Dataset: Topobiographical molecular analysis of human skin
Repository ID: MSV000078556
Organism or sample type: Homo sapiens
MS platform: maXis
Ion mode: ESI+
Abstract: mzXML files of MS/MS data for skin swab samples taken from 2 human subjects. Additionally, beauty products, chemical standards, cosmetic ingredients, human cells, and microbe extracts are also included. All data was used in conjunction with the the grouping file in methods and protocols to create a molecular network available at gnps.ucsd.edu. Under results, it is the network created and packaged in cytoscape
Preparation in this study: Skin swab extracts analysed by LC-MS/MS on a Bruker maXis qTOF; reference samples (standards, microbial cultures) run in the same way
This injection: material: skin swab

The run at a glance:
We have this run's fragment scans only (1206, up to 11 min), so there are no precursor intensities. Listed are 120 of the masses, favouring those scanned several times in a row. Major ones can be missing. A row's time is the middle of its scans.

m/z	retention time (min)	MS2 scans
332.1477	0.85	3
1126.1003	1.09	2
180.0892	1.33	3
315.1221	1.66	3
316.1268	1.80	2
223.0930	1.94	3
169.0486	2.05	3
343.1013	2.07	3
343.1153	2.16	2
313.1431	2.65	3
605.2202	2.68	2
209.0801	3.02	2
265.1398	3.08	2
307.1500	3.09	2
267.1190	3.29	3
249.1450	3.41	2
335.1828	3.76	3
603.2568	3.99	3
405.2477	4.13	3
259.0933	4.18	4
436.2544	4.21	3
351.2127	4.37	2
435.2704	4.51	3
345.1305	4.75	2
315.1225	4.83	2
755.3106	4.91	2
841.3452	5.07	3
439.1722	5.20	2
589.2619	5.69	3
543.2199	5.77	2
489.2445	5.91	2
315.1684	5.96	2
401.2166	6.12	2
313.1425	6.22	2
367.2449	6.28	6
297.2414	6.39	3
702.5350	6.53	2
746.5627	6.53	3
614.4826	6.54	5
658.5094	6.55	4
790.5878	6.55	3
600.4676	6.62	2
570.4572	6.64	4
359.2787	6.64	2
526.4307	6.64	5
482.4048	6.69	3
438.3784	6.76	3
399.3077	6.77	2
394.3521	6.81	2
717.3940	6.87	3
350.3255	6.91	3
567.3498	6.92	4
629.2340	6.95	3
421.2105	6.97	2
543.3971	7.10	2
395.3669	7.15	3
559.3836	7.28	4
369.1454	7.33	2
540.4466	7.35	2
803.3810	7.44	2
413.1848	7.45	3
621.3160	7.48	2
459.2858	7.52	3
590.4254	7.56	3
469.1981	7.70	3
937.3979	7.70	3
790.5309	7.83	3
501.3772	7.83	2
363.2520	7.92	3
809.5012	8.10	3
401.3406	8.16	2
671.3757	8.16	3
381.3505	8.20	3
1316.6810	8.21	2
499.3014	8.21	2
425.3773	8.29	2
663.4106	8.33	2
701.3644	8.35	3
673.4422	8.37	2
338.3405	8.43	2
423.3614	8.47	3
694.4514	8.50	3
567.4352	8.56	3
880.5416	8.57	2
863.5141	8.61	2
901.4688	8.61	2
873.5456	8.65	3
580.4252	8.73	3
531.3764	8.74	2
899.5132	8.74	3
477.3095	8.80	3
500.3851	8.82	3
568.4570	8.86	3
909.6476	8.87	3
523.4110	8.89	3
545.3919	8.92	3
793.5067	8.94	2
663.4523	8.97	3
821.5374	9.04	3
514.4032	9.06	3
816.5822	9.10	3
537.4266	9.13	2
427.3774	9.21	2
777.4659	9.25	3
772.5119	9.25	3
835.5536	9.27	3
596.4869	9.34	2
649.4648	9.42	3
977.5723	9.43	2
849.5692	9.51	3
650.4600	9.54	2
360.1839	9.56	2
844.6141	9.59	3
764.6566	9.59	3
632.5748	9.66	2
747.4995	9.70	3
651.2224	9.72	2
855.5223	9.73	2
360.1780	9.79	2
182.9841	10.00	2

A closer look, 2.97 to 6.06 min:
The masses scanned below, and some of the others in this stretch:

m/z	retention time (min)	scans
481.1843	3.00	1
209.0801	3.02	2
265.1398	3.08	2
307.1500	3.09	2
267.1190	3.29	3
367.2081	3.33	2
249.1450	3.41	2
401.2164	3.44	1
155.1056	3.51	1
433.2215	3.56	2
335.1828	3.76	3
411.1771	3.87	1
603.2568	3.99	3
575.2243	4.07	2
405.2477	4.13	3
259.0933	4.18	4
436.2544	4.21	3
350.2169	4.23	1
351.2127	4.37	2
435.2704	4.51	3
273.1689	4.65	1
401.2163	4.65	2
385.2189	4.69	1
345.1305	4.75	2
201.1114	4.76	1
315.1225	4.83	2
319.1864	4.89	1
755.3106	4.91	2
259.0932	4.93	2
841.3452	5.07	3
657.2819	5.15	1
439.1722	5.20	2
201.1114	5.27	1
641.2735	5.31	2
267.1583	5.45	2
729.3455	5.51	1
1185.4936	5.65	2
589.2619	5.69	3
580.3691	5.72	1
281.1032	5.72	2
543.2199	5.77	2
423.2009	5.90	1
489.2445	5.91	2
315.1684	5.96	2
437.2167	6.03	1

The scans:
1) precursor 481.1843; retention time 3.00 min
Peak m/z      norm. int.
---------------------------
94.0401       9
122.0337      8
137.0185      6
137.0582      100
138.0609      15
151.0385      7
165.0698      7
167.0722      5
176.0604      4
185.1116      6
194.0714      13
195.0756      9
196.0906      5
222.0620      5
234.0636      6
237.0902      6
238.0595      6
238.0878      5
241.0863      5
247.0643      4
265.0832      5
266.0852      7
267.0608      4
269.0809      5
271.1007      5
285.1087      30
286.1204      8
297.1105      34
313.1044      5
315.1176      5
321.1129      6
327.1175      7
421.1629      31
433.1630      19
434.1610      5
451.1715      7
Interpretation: Ion formula C27H29O8+; adduct and structure open. This scan alone may not settle the call. Confidence 0.90.
Assigned peaks: 137.0582 C8H9O2+ | 151.0385 C8H7O3+ | 165.0698 C13H9+ | 237.0902 C16H13O2+ | 241.0863 C15H13O3+ | 265.0832 C17H13O3+ | 267.0608 C16H11O4+ | 269.0809 C16H13O4+ | 285.1087 C17H17O4+ | 297.1105 C18H17O4+ | 313.1044 C18H17O5+ | 321.1129 C20H17O4+ | 327.1175 C19H19O5+ | 421.1629 C25H25O6+ (C2H4O2 lost) | 433.1630 C26H25O6+ (CH4O2 lost) | 451.1715 C26H27O7+ (CH2O lost)

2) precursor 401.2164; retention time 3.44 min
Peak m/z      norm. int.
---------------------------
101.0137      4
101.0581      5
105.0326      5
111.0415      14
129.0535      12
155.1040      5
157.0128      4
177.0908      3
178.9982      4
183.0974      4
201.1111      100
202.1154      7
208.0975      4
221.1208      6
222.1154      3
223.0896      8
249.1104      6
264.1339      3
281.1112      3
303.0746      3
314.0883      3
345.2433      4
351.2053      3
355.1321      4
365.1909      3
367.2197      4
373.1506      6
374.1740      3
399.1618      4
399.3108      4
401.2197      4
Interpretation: Ion formula probably C20H33O8+. Confidence 0.58.
Assigned peaks: 101.0581 C5H9O2+ | 105.0326 C7H5O+ | 111.0415 C6H7O2+ | 129.0535 C6H9O3+ | 155.1040 C9H15O2+ | 157.0128 C6H5O5+ | 201.1111 C10H17O4+

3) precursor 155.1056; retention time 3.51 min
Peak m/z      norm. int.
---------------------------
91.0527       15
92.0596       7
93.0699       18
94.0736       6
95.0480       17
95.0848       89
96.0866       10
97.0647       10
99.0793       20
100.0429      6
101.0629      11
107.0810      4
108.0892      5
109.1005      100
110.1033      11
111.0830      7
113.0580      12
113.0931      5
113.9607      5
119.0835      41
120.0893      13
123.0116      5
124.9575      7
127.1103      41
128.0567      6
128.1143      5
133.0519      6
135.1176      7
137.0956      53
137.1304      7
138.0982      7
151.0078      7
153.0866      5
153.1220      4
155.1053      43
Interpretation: Likely formula C9H14O2 ([M+H]+, ion C9H15O2+). Confidence 0.88.
Chance of each structure for C9H14O2 [M+H]+: 5-pent-1-enyloxolan-2-one, CCCC=CC1CCC(=O)O1: 0.13 | 5-(3-methylbut-1-enyl)oxolan-2-one, CC(C)C=CC1CCC(=O)O1: 0.04 | other: 0.83
Assigned peaks: 91.0527 C7H7+ | 93.0699 C7H9+ (C2H6O2 lost) | 95.0480 C6H7O+ (C3H8O lost) | 95.0848 C7H11+ (C2H4O2 lost) | 97.0647 C6H9O+ (C3H6O lost) | 99.0793 C6H11O+ (C3H4O lost) | 109.1005 C8H13+ (CH2O2 lost) | 113.0580 C6H9O2+ (C3H6 lost) | 119.0835 C9H11+ (2 H2O lost) | 127.1103 C8H15O+ (CO lost) | 137.0956 C9H13O+ (H2O lost) | 155.1053 precursor

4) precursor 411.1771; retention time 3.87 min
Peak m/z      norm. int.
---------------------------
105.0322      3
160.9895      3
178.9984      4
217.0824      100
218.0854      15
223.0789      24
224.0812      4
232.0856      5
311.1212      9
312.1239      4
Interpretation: Ion formula probably C22H28NaO6+. Confidence 0.69.
Assigned peaks: 311.1212 C17H20NaO4+

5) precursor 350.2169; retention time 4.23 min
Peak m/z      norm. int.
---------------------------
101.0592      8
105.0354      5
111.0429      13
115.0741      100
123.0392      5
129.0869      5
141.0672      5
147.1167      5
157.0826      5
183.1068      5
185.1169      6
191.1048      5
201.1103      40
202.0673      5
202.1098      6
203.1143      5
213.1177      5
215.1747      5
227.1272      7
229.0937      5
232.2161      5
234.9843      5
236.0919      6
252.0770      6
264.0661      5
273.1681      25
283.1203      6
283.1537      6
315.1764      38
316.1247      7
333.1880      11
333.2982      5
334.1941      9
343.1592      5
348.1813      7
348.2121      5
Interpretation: Likely formula C16H28O7 ([M+NH4]+, ion C16H32NO7+). This scan alone may not settle the call. Confidence 0.87.
Assigned peaks: 101.0592 C5H9O2+ | 111.0429 C6H7O2+ | 115.0741 C6H11O2+ | 141.0672 C11H9+ | 147.1167 C11H15+ | 185.1169 C10H17O3+ | 191.1048 C12H15O2+ | 201.1103 C10H17O4+ | 273.1681 C14H25O5+ (C2H7NO2 lost) | 283.1537 C15H23O5+ | 315.1764 C16H27O6+ (H2O + NH3 lost) | 333.1880 C16H29O7+ (NH3 lost)

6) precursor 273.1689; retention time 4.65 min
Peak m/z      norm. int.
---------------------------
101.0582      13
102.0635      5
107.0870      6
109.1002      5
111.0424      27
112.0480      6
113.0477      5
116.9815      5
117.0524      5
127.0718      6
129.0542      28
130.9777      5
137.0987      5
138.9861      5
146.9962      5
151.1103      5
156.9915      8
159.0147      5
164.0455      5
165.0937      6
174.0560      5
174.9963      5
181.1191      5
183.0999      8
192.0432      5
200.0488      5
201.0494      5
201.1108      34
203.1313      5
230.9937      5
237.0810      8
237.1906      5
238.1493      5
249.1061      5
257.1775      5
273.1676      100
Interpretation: Ion formula probably C14H25O5+. This scan alone may not settle the call.

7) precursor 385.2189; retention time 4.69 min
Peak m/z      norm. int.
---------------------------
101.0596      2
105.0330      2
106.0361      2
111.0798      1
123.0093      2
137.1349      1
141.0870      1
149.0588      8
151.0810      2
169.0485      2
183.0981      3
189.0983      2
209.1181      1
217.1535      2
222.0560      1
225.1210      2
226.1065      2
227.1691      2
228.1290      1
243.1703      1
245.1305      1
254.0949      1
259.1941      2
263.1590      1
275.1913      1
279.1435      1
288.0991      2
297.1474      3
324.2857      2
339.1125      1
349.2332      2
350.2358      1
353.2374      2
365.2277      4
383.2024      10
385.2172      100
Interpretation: Ion formula C18H34NaO7+; adduct and structure open. This ion alone may not settle the call.

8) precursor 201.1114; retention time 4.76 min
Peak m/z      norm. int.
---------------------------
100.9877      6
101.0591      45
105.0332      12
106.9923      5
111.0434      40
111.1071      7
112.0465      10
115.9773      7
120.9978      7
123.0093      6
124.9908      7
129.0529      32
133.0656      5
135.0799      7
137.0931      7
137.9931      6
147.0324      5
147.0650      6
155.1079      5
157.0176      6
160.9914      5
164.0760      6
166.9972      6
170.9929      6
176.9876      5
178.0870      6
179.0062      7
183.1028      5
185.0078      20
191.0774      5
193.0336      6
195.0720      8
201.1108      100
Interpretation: Ion formula C10H17O4+; adduct and structure open.

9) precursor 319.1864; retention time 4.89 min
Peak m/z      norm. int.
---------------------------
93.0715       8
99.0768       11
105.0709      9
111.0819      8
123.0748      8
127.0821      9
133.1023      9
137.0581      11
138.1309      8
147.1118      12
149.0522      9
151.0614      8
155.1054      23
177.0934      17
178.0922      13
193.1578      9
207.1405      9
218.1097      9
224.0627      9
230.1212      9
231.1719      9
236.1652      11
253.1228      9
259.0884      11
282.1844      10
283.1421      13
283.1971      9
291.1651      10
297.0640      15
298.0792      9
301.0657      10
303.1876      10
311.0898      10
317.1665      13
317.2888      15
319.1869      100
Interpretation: Ion formula probably C17H28NaO4+. This ion alone may not settle the call.

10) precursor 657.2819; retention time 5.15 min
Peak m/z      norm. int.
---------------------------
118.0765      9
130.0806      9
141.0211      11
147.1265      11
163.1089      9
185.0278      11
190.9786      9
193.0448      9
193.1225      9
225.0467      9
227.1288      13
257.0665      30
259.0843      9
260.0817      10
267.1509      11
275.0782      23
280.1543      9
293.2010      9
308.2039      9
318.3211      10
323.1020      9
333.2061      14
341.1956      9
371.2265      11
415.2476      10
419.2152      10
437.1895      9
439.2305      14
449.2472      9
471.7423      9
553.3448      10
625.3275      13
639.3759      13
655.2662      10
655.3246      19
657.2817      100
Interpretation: Ion formula probably C30H50KO13+. This ion alone may not settle the call. Confidence 0.55.
Assigned peaks: 163.1089 C11H15O+ | 185.0278 C4H9O8+ | 193.1225 C12H17O2+ | 227.1288 C12H19O4+ | 257.0665 C11H13O7+ | 259.0843 C17H16K+ | 267.1509 C17H24K+ | 333.2061 C20H29O4+ | 341.1956 C18H29O6+ | 371.2265 C16H35O9+ | 419.2152 C22H36KO5+ | 437.1895 C21H34KO7+ | 439.2305 C23H35O8+ | 657.2817 precursor

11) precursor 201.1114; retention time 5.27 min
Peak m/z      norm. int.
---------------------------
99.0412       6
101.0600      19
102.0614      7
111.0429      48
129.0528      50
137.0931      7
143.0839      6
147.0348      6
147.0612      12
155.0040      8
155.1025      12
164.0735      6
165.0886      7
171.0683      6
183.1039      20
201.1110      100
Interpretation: Ion formula probably C10H17O4+. This scan alone may not settle the call. Confidence 0.78.
Chance of each structure for C10H16O4 [M+H]+: 1,6-dioxacyclododecane-7,12-dione, O=C1CCCCC(=O)OCCCCO1: 0.17 | 3-methyl-1,5-dioxacycloundecane-6,11-dione, CC1COC(=O)CCCCC(=O)OC1: 0.05 | 2,3-dimethyl-1,4-dioxecane-5,10-dione, CC1OC(=O)CCCCC(=O)OC1C: 0.03 | 2,2-dimethyl-1,4-dioxecane-5,10-dione, CC1(C)COC(=O)CCCCC(=O)O1: 0.03 | other: 0.72
Assigned peaks: 101.0600 C5H9O2+ | 111.0429 C6H7O2+ (C4H10O2 lost) | 129.0528 C6H9O3+ (C4H8O lost) | 165.0886 C10H13O2+ (2 H2O lost) | 201.1110 precursor

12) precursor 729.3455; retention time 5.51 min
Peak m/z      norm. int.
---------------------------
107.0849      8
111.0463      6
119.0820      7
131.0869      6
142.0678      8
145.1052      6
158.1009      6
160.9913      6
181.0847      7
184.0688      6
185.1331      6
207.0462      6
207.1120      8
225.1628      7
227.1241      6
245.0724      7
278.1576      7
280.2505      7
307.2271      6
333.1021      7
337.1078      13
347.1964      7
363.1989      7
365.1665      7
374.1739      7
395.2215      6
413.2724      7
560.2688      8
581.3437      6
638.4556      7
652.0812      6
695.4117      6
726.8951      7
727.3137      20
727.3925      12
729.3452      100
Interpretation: Ion formula probably C34H58KO14+. This ion alone may not settle the call. Confidence 0.58.
Assigned peaks: 107.0849 C8H11+ | 181.0847 C10H13O3+ | 185.1331 C14H17+ | 207.1120 C11H20KO+ | 227.1241 C12H19O4+ | 245.0724 C16H14K+ | 307.2271 C19H31O3+ | 363.1989 C17H31O8+ | 413.2724 C19H41O9+ | 729.3452 precursor

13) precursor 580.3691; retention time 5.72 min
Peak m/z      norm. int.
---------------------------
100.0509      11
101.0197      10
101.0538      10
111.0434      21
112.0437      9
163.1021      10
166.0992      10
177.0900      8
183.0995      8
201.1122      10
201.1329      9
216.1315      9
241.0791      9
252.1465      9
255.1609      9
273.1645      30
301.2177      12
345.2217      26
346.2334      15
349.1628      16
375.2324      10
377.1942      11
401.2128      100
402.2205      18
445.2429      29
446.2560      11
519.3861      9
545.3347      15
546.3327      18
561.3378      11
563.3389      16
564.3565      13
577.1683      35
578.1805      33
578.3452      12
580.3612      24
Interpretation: Ion formula probably C28H54NO11+. This scan alone may not settle the call. Much of the strong signal is not assigned to this ion.

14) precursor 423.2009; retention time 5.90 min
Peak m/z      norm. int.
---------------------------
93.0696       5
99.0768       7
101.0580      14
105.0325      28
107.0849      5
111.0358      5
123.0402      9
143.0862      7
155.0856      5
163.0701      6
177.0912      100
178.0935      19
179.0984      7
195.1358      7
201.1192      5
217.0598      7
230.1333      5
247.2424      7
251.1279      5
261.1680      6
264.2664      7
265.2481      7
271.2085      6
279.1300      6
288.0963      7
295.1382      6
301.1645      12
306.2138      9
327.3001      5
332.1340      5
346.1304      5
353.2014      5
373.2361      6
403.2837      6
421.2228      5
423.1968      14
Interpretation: Ion formula probably C22H31O8+. This ion alone may not settle the call. Confidence 0.81.
Assigned peaks: 93.0696 C7H9+ | 101.0580 C5H9O2+ | 105.0325 C7H5O+ | 107.0849 C8H11+ | 143.0862 C11H11+ | 155.0856 C12H11+ | 177.0912 C11H13O2+ | 195.1358 C12H19O2+ | 251.1279 C14H19O4+ | 261.1680 C13H25O5+ | 295.1382 C12H23O8+ | 301.1645 C15H25O6+ | 423.1968 precursor

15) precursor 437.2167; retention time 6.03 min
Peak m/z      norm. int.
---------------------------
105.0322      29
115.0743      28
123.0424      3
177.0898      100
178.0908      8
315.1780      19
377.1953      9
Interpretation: Ion formula probably C23H33O8+. This ion alone may not settle the call. Confidence 0.74.
Assigned peaks: 105.0322 C7H5O+ | 115.0743 C6H11O2+ | 177.0898 C11H13O2+ | 315.1780 C16H27O6+ | 377.1953 C21H29O6+ (C2H4O2 lost)

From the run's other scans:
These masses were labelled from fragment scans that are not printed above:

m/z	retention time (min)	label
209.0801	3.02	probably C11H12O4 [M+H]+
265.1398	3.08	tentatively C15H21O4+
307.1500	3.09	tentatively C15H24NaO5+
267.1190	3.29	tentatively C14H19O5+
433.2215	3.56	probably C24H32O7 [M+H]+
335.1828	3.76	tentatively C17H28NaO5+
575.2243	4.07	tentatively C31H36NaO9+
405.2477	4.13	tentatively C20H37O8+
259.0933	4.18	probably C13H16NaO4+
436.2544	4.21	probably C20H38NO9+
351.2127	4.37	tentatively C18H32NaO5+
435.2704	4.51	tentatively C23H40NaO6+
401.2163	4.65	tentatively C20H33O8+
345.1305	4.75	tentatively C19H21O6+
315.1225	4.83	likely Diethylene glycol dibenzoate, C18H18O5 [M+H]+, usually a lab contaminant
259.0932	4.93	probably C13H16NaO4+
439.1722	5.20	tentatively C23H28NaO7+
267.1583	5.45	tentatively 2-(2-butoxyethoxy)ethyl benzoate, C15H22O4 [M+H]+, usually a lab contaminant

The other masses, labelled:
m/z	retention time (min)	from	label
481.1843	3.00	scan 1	probably C27H29O8+
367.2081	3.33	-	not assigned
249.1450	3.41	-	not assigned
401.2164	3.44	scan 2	tentatively C20H33O8+
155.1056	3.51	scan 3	probably C9H14O2 [M+H]+
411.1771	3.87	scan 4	tentatively C22H28NaO6+
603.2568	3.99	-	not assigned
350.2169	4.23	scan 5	probably C16H28O7 [M+NH4]+
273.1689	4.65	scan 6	tentatively C14H25O5+
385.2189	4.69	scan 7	probably C18H34NaO7+
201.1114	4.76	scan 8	probably C10H17O4+
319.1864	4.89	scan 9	tentatively C17H28NaO4+
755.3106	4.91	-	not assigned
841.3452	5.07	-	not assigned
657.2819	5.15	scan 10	tentatively C30H50KO13+
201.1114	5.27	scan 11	tentatively C10H17O4+
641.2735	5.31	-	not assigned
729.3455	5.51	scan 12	tentatively C34H58KO14+
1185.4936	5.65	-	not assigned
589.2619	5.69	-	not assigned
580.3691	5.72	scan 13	tentatively C28H54NO11+ (the spectrum may be mixed)
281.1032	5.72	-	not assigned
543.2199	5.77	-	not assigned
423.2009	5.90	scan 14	tentatively C22H31O8+
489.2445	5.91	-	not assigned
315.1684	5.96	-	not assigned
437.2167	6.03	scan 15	tentatively C23H33O8+